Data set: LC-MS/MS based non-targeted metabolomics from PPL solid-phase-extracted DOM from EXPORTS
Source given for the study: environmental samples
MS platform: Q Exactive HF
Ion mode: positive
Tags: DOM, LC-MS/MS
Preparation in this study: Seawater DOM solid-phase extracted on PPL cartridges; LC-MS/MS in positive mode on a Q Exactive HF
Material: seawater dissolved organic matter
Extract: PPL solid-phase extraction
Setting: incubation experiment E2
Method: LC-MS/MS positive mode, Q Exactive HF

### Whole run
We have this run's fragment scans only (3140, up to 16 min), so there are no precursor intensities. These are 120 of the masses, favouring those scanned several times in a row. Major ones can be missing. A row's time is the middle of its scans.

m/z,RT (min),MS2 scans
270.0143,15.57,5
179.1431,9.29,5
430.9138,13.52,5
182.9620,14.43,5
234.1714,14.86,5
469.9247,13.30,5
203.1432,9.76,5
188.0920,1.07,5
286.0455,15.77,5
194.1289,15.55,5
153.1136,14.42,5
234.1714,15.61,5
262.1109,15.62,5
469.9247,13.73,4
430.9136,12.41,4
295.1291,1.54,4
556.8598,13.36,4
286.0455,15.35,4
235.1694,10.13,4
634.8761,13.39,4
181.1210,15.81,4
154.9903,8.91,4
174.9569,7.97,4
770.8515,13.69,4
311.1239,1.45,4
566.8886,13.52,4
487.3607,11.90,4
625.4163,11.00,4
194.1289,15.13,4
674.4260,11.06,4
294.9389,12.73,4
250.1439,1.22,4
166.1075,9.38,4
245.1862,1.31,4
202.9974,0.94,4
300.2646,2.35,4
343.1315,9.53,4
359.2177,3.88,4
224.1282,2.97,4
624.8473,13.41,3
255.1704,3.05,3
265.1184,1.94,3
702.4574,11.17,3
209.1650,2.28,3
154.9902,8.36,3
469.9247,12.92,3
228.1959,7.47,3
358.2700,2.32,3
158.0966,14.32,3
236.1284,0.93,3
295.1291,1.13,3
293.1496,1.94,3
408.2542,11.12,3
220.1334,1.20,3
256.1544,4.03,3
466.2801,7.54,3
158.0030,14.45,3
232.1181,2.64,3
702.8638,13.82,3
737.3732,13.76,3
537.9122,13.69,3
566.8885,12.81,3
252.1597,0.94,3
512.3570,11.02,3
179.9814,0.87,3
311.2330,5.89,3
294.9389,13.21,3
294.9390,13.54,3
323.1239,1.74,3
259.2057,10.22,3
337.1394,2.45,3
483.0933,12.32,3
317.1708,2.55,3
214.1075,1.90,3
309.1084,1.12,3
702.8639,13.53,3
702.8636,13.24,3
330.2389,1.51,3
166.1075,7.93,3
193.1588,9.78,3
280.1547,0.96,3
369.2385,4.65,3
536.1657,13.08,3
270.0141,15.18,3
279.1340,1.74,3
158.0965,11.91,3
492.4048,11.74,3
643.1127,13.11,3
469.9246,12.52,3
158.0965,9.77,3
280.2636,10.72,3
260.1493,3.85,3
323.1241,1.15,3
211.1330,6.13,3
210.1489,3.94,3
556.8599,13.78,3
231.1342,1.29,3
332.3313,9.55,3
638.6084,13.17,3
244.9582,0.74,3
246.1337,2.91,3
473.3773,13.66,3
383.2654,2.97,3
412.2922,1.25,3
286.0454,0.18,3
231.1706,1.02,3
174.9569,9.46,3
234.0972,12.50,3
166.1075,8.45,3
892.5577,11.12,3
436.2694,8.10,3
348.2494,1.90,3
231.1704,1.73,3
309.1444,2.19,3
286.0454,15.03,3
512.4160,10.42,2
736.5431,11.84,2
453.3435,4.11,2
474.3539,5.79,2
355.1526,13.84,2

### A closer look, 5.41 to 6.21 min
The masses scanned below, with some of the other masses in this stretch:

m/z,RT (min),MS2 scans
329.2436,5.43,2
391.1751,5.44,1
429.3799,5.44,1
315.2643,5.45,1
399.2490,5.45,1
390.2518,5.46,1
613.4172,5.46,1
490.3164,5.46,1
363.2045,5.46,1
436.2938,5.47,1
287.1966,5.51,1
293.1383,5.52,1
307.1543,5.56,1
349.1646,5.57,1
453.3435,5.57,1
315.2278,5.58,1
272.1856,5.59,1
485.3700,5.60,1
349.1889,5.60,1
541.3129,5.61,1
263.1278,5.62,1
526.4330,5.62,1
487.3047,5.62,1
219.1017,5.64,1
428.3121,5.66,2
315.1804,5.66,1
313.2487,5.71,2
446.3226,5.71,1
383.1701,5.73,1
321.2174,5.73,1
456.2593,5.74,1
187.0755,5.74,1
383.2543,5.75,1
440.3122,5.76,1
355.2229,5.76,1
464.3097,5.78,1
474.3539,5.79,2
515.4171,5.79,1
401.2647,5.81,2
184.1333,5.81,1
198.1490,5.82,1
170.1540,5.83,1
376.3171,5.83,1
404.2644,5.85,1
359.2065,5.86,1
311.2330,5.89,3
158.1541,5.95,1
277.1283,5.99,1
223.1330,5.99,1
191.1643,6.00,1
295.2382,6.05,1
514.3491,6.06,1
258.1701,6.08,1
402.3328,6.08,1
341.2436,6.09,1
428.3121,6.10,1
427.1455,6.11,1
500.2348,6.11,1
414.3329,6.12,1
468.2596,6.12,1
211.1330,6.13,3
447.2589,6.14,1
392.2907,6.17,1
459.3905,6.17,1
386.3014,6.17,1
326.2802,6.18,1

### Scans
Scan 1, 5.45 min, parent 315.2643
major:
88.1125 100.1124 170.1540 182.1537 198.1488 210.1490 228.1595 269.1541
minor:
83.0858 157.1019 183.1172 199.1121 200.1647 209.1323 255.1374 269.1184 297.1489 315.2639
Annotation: C17H35N2O3+; most likely C17H34N2O3 as [M+H]+. No structure assigned. (p = 0.91).
Peak assignments: 83.0858 C6H11+; 88.1125 C5H14N+; 100.1124 C6H14N+; 157.1019 C12H13+; 170.1540 C10H20NO+; 182.1537 C11H20NO+; 198.1488 C11H20NO2+; 200.1647 C11H22NO2+; 228.1595 C12H22NO3+ (C5H13N lost); 315.2639 C17H35N2O3+ (precursor)

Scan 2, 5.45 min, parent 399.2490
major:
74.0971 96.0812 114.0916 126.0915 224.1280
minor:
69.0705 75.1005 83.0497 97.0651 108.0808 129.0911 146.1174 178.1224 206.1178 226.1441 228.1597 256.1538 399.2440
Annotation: Best ion formula, uncertain: C20H35N2O6+. (p = 0.57).
Peak assignments: 69.0705 C5H9+; 74.0971 C4H12N+; 83.0497 C5H7O+; 96.0812 C6H10N+; 97.0651 C6H9O+; 108.0808 C7H10N+; 114.0916 C6H12NO+; 126.0915 C7H12NO+; 129.0911 C7H13O2+; 146.1174 C7H16NO2+; 178.1224 C11H16NO+; 206.1178 C12H16NO2+; 224.1280 C12H18NO3+; 226.1441 C12H20NO3+; 228.1597 C12H22NO3+

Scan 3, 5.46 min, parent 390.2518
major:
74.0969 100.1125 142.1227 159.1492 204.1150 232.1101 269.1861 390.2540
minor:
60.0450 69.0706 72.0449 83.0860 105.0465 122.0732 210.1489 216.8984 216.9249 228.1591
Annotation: Small ions: 142.1227 C8H16NO+, 100.1125 C6H14N+, 83.0860 C6H11+, 74.0969 C4H12N+, 72.0449 C3H6NO+, 60.0450 C2H6NO+. Formula candidates: C19H37ClN3O3+, score 0.12. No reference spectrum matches.

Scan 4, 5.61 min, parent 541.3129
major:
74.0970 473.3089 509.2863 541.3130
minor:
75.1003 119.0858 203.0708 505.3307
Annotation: Small ions: 119.0858 C9H11+, 74.0970 C4H12N+. No formula scored well. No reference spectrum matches.

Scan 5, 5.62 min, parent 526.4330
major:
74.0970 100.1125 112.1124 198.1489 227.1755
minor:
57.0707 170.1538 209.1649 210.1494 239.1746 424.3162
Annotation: Small ions: 112.1124 C7H14N+, 100.1125 C6H14N+, 74.0970 C4H12N+. No formula scored well. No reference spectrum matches.

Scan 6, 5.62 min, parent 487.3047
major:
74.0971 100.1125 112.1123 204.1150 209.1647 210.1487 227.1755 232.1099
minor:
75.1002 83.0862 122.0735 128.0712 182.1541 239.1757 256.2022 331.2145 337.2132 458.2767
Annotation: Small ions: 128.0712 C6H10NO2+, 112.1123 C7H14N+, 100.1125 C6H14N+, 83.0862 C6H11+, 74.0971 C4H12N+. No formula scored well. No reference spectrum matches.

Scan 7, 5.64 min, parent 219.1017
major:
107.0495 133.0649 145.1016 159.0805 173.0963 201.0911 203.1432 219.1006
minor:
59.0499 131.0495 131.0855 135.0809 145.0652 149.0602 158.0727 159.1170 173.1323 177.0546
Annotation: The ion is C13H15O3+. (p = 1.00).
Peak assignments: 59.0499 C3H7O+; 107.0495 C7H7O+; 131.0495 C9H7O+ (C4H8O2 lost); 131.0855 C10H11+ (C3H4O3 lost); 133.0649 C9H9O+ (C4H6O2 lost); 135.0809 C9H11O+ (C4H4O2 lost); 145.0652 C10H9O+ (C3H6O2 lost); 145.1016 C11H13+ (C2H2O3 lost); 149.0602 C9H9O2+ (C4H6O lost); 158.0727 C11H10O+•; 159.0805 C11H11O+ (C2H4O2 lost); 173.0963 C12H13O+ (CH2O2 lost); 177.0546 C10H9O3+ (C3H6 lost); 201.0911 C13H13O2+ (H2O lost); 219.1006 C13H15O3+ (precursor)

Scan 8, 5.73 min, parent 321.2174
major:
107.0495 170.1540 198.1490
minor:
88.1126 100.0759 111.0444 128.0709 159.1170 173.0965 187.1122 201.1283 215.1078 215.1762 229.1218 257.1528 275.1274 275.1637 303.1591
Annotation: C18H29N2O3+; most likely C18H28N2O3 as [M+H]+. No structure assigned. (p = 0.96).
Peak assignments: 88.1126 C5H14N+; 100.0759 C5H10NO+; 107.0495 C7H7O+; 111.0444 C6H7O2+; 128.0709 C6H10NO2+; 159.1170 C12H15+; 170.1540 C10H20NO+; 173.0965 C12H13O+; 187.1122 C13H15O+; 198.1490 C11H20NO2+; 201.1283 C14H17O+; 215.1762 C11H23N2O2+

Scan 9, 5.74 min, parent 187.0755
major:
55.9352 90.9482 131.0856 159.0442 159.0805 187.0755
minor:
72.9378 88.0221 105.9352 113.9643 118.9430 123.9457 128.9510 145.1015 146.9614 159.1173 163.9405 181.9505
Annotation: The ion is C12H11O2+.

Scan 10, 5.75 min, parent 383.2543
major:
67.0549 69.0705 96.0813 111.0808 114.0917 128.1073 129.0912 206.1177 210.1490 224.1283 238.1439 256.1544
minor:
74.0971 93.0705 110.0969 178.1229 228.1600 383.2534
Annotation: Best ion formula, uncertain: C20H35N2O5+. (p = 0.52).
Peak assignments: 67.0549 C5H7+; 69.0705 C5H9+; 74.0971 C4H12N+; 93.0705 C7H9+; 96.0813 C6H10N+; 110.0969 C7H12N+; 111.0808 C7H11O+; 114.0917 C6H12NO+; 128.1073 C7H14NO+; 129.0912 C7H13O2+; 178.1229 C11H16NO+; 206.1177 C12H16NO2+; 210.1490 C12H20NO2+; 224.1283 C12H18NO3+; 228.1600 C12H22NO3+; 238.1439 C13H20NO3+; 256.1544 C13H22NO4+; 383.2534 C20H35N2O5+ (precursor)

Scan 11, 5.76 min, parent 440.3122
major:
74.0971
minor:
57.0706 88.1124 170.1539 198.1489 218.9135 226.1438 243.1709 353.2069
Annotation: Best ion formula, uncertain: C23H42N3O5+. This ion alone may not settle the call. (p = 0.83).
Peak assignments: 57.0706 C4H9+; 74.0971 C4H12N+; 170.1539 C10H20NO+; 198.1489 C11H20NO2+; 226.1438 C12H20NO3+; 243.1709 C12H23N2O3+

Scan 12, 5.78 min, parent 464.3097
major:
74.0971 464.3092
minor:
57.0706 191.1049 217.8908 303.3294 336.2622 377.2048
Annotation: C23H43N3NaO5+; most likely C23H43N3O5 as [M+Na]+. No structure assigned. This ion alone may not settle the call. (p = 0.90).
Peak assignments: 57.0706 C4H9+; 74.0971 C4H12N+; 191.1049 C10H16NaO2+; 464.3092 C23H43N3NaO5+ (precursor)

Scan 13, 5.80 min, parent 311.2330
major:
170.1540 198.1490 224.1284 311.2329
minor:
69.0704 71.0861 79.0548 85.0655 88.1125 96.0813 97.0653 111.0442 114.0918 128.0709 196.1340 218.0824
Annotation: The ion is C17H31N2O3+. (p = 0.99).
Peak assignments: 79.0548 C6H7+; 85.0655 C5H9O+; 88.1125 C5H14N+; 96.0813 C6H10N+; 97.0653 C6H9O+; 111.0442 C6H7O2+; 114.0918 C6H12NO+; 128.0709 C6H10NO2+; 170.1540 C10H20NO+; 196.1340 C11H18NO2+; 198.1490 C11H20NO2+; 224.1284 C12H18NO3+ (C5H13N lost); 311.2329 C17H31N2O3+ (precursor)

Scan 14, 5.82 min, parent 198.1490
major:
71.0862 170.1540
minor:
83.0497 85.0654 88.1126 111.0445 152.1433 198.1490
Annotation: [M+H-H2O]+ of C11H21NO3; a weak lead is 6-oxo-6-(pentylamino)hexanoic acid, CCCCCNC(=O)CCCCC(=O)O or something close to it. (p = 0.51).
Peak assignments: 71.0862 C5H11+; 85.0654 C5H9O+; 88.1126 C5H14N+; 152.1433 C10H18N+ (CH2O2 lost); 170.1540 C10H20NO+ (CO lost); 198.1490 C11H20NO2+ (precursor)
Chance of each structure for C11H21NO3 [M+H-H2O]+: 0.36 6-oxo-6-(pentylamino)hexanoic acid, CCCCCNC(=O)CCCCC(=O)O; 0.16 6-(2-methylbutylamino)-6-oxohexanoic acid, CCC(C)CNC(=O)CCCCC(=O)O; 0.05 6-(3-methylbutylamino)-6-oxohexanoic acid, CC(C)CCNC(=O)CCCCC(=O)O; 0.43 other

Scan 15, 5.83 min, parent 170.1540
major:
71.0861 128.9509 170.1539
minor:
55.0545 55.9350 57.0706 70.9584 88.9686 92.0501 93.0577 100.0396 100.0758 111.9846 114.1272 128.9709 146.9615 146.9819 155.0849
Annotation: The ion is C10H20NO+. Possibly formed in the source.

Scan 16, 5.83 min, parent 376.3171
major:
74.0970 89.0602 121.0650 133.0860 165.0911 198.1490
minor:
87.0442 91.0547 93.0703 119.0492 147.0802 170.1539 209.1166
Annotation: Formula candidates: C19H42N3O4+, score 0.56. Assuming C19H42N3O4+: fragments: 198.1490 C11H20NO2+, 170.1539 C10H20NO+, 165.0911 C10H13O2+, 147.0802 C10H11O+, 121.0650 C8H9O+, 93.0703 C7H9+, 91.0547 C7H7+, 74.0970 C4H12N+. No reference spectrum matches.

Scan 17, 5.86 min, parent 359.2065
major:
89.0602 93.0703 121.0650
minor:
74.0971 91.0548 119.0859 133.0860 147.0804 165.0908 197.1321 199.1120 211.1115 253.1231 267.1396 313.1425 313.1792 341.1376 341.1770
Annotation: C18H31O7+; most likely C18H30O7 as [M+H]+. No structure assigned. (p = 0.95).
Peak assignments: 89.0602 C4H9O2+; 91.0548 C7H7+; 93.0703 C7H9+; 119.0859 C9H11+; 121.0650 C8H9O+; 133.0860 C6H13O3+; 147.0804 C10H11O+; 165.0908 C10H13O2+; 211.1115 C15H15O+
Chance of each structure for C18H30O7 [M+H]+: 0.44 OCCOCCOCCOCCOCCOCCOc1ccccc1; 0.56 other

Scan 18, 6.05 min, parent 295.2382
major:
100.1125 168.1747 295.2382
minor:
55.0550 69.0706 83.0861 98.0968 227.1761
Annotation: The ion is C17H31N2O2+. (p = 0.97).
Peak assignments: 83.0861 C6H11+; 98.0968 C6H12N+; 100.1125 C6H14N+; 168.1747 C11H22N+; 295.2382 C17H31N2O2+ (precursor)

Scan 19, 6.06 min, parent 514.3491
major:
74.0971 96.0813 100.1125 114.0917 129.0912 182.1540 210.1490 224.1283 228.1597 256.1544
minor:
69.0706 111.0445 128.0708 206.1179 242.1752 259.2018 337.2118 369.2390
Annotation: C26H48N3O7+; most likely C26H47N3O7 as [M+H]+. No structure assigned. (p = 0.98). Class: Fatty Acyls.
Peak assignments: 69.0706 C5H9+; 74.0971 C4H12N+; 96.0813 C6H10N+; 100.1125 C6H14N+; 111.0445 C6H7O2+; 114.0917 C6H12NO+; 128.0708 C6H10NO2+; 129.0912 C7H13O2+; 182.1540 C11H20NO+; 206.1179 C12H16NO2+; 210.1490 C12H20NO2+; 224.1283 C12H18NO3+; 228.1597 C12H22NO3+; 242.1752 C13H24NO3+; 256.1544 C13H22NO4+; 259.2018 C13H27N2O3+; 369.2390 C19H33N2O5+
Chance of each structure for C26H47N3O7 [M+H]+: 0.46 COC(=O)CCCCCNC(=O)CCCCCNC(=O)CCCCCNC(=O)CCCCC(=O)OC; 0.54 other

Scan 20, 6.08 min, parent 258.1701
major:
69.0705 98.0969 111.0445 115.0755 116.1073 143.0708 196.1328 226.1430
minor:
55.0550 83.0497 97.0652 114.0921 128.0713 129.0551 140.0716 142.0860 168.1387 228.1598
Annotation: Best ion formula, uncertain: C13H24NO4+. (p = 0.67).
Peak assignments: 55.0550 C4H7+; 69.0705 C5H9+; 83.0497 C5H7O+; 97.0652 C6H9O+; 98.0969 C6H12N+; 111.0445 C6H7O2+; 114.0921 C6H12NO+; 115.0755 C6H11O2+; 116.1073 C6H14NO+; 128.0713 C6H10NO2+; 129.0551 C6H9O3+; 140.0716 C7H10NO2+; 142.0860 C7H12NO2+; 143.0708 C7H11O3+; 168.1387 C10H18NO+ (C3H6O3 lost); 228.1598 C12H22NO3+ (CH2O lost)
Chance of each structure for C13H23NO4 [M+H]+: 0.10 O=CCCCCCNC(=O)CCCCCC(=O)O (in silico); 0.90 other

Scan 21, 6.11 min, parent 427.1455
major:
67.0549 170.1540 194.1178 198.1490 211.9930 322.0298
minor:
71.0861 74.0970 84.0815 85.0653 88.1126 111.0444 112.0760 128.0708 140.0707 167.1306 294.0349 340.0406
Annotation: Small ions: 170.1540 C10H20NO+, 140.0707 C7H10NO2+, 128.0708 C6H10NO2+, 112.0760 C6H10NO+, 111.0444 C6H7O2+, 88.1126 C5H14N+, 85.0653 C5H9O+, 84.0815 C5H10N+, 74.0970 C4H12N+, 71.0861 C5H11+, 67.0549 C5H7+. No formula scored well. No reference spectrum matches.

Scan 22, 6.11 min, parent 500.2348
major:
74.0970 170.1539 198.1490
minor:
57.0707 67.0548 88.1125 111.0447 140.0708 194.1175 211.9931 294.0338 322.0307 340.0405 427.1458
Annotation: Small ions: 140.0708 C7H10NO2+, 74.0970 C4H12N+. Formula candidates: C20H38NO13+, score 0.20. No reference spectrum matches.

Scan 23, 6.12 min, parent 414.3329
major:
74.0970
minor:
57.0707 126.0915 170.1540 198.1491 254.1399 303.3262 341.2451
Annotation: Formula candidates: C22H44N3O4+, score 0.70. Top candidate: [M+H]+ of C22H43N3O4. Assuming C22H44N3O4+: assigned ions: 341.2451 C18H33N2O4+, 198.1491 C11H20NO2+, 170.1540 C10H20NO+, 126.0915 C7H12NO+, 74.0970 C4H12N+, 57.0707 C4H9+. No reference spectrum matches.

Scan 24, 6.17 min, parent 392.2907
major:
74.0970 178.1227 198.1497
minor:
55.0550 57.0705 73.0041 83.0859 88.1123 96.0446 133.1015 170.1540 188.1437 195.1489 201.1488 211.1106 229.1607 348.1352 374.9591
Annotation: Small ions: 96.0446 C5H6NO+, 83.0859 C6H11+, 74.0970 C4H12N+, 57.0705 C4H9+. No formula scored well. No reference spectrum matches.

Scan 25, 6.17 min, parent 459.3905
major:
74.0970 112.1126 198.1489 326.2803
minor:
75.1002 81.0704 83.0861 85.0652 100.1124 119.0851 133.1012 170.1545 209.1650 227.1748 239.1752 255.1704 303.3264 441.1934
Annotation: Small ions: 170.1545 C10H20NO+, 112.1126 C7H14N+, 100.1124 C6H14N+, 74.0970 C4H12N+. No formula scored well. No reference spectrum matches.

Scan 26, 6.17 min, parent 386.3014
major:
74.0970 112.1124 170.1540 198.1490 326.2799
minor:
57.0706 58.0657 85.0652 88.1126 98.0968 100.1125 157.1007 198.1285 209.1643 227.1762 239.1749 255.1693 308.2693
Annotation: Best ion formula, uncertain: C20H40N3O4+. This ion alone may not settle the call. (p = 0.62).
Peak assignments: 57.0706 C4H9+; 58.0657 C3H8N+; 74.0970 C4H12N+; 85.0652 C5H9O+; 88.1126 C5H14N+; 98.0968 C6H12N+; 100.1125 C6H14N+; 112.1124 C7H14N+; 170.1540 C10H20NO+; 198.1285 C14H16N+; 198.1490 C11H20NO2+; 227.1762 C12H23N2O2+

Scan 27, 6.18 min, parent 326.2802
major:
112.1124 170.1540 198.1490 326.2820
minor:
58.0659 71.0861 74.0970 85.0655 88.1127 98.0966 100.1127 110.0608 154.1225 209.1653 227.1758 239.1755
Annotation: C18H36N3O2+; most likely C18H35N3O2 as [M+H]+. No structure assigned. (p = 0.76).
Peak assignments: 58.0659 C3H8N+; 71.0861 C5H11+; 74.0970 C4H12N+; 85.0655 C5H9O+; 88.1127 C5H14N+; 98.0966 C6H12N+; 100.1127 C6H14N+; 112.1124 C7H14N+; 170.1540 C10H20NO+; 198.1490 C11H20NO2+; 209.1653 C12H21N2O+; 227.1758 C12H23N2O2+ (C6H13N lost); 239.1755 C13H23N2O2+ (C5H13N lost); 326.2820 C18H36N3O2+ (precursor)

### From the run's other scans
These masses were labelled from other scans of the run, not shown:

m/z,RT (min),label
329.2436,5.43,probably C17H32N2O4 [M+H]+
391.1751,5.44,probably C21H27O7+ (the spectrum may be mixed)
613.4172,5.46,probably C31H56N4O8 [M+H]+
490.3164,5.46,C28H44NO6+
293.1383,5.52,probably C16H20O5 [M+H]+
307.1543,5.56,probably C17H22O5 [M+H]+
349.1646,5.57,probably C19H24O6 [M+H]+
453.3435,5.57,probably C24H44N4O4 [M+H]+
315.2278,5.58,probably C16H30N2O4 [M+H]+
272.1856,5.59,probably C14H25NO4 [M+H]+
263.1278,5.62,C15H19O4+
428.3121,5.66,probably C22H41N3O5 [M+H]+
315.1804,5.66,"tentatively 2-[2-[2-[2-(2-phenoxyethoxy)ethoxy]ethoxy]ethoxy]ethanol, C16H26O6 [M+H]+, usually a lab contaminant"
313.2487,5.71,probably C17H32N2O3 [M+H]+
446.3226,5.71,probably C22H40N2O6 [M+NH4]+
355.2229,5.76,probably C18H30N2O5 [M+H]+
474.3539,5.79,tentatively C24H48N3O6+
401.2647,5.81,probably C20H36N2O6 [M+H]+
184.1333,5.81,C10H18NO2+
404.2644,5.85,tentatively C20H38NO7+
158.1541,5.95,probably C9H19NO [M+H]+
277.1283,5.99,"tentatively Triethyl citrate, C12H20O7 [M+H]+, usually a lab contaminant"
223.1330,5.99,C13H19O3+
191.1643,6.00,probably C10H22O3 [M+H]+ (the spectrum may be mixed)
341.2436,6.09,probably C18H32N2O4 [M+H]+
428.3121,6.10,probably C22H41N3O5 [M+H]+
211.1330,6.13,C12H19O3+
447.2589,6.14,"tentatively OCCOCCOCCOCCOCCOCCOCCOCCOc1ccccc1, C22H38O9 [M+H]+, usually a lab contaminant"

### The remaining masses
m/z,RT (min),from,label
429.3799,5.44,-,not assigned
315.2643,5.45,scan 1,probably C17H34N2O3 [M+H]+
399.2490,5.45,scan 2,tentatively C20H35N2O6+
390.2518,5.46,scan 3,not assigned
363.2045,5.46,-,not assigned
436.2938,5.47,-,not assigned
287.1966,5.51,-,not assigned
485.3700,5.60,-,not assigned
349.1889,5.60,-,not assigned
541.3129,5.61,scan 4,not assigned
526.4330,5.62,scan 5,not assigned
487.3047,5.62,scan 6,not assigned
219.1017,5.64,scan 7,C13H15O3+
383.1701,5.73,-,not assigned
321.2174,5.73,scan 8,probably C18H28N2O3 [M+H]+
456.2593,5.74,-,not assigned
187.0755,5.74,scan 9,probably C12H11O2+
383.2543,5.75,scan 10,tentatively C20H35N2O5+
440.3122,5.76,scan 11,tentatively C23H42N3O5+
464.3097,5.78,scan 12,probably C23H43N3O5 [M+Na]+
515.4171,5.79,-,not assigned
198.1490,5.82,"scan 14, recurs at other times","tentatively 6-oxo-6-(pentylamino)hexanoic acid or an isomer, C11H21NO3 [M+H-H2O]+ (perhaps background, or a peak's tail)"
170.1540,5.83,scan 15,probably C10H20NO+
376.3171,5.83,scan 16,not assigned
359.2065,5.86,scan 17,"probably C18H30O7 [M+H]+, in a PEG-type series, so probably a contaminant"
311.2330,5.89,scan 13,C17H31N2O3+
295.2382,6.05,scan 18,C17H31N2O2+
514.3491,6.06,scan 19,probably C26H47N3O7 [M+H]+
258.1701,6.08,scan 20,tentatively C13H24NO4+
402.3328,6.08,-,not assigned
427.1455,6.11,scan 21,not assigned
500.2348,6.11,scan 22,not assigned
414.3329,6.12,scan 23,not assigned
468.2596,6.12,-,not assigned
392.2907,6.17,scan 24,not assigned
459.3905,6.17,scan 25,not assigned
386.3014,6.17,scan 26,tentatively C20H40N3O4+
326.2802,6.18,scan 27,probably C18H35N3O2 [M+H]+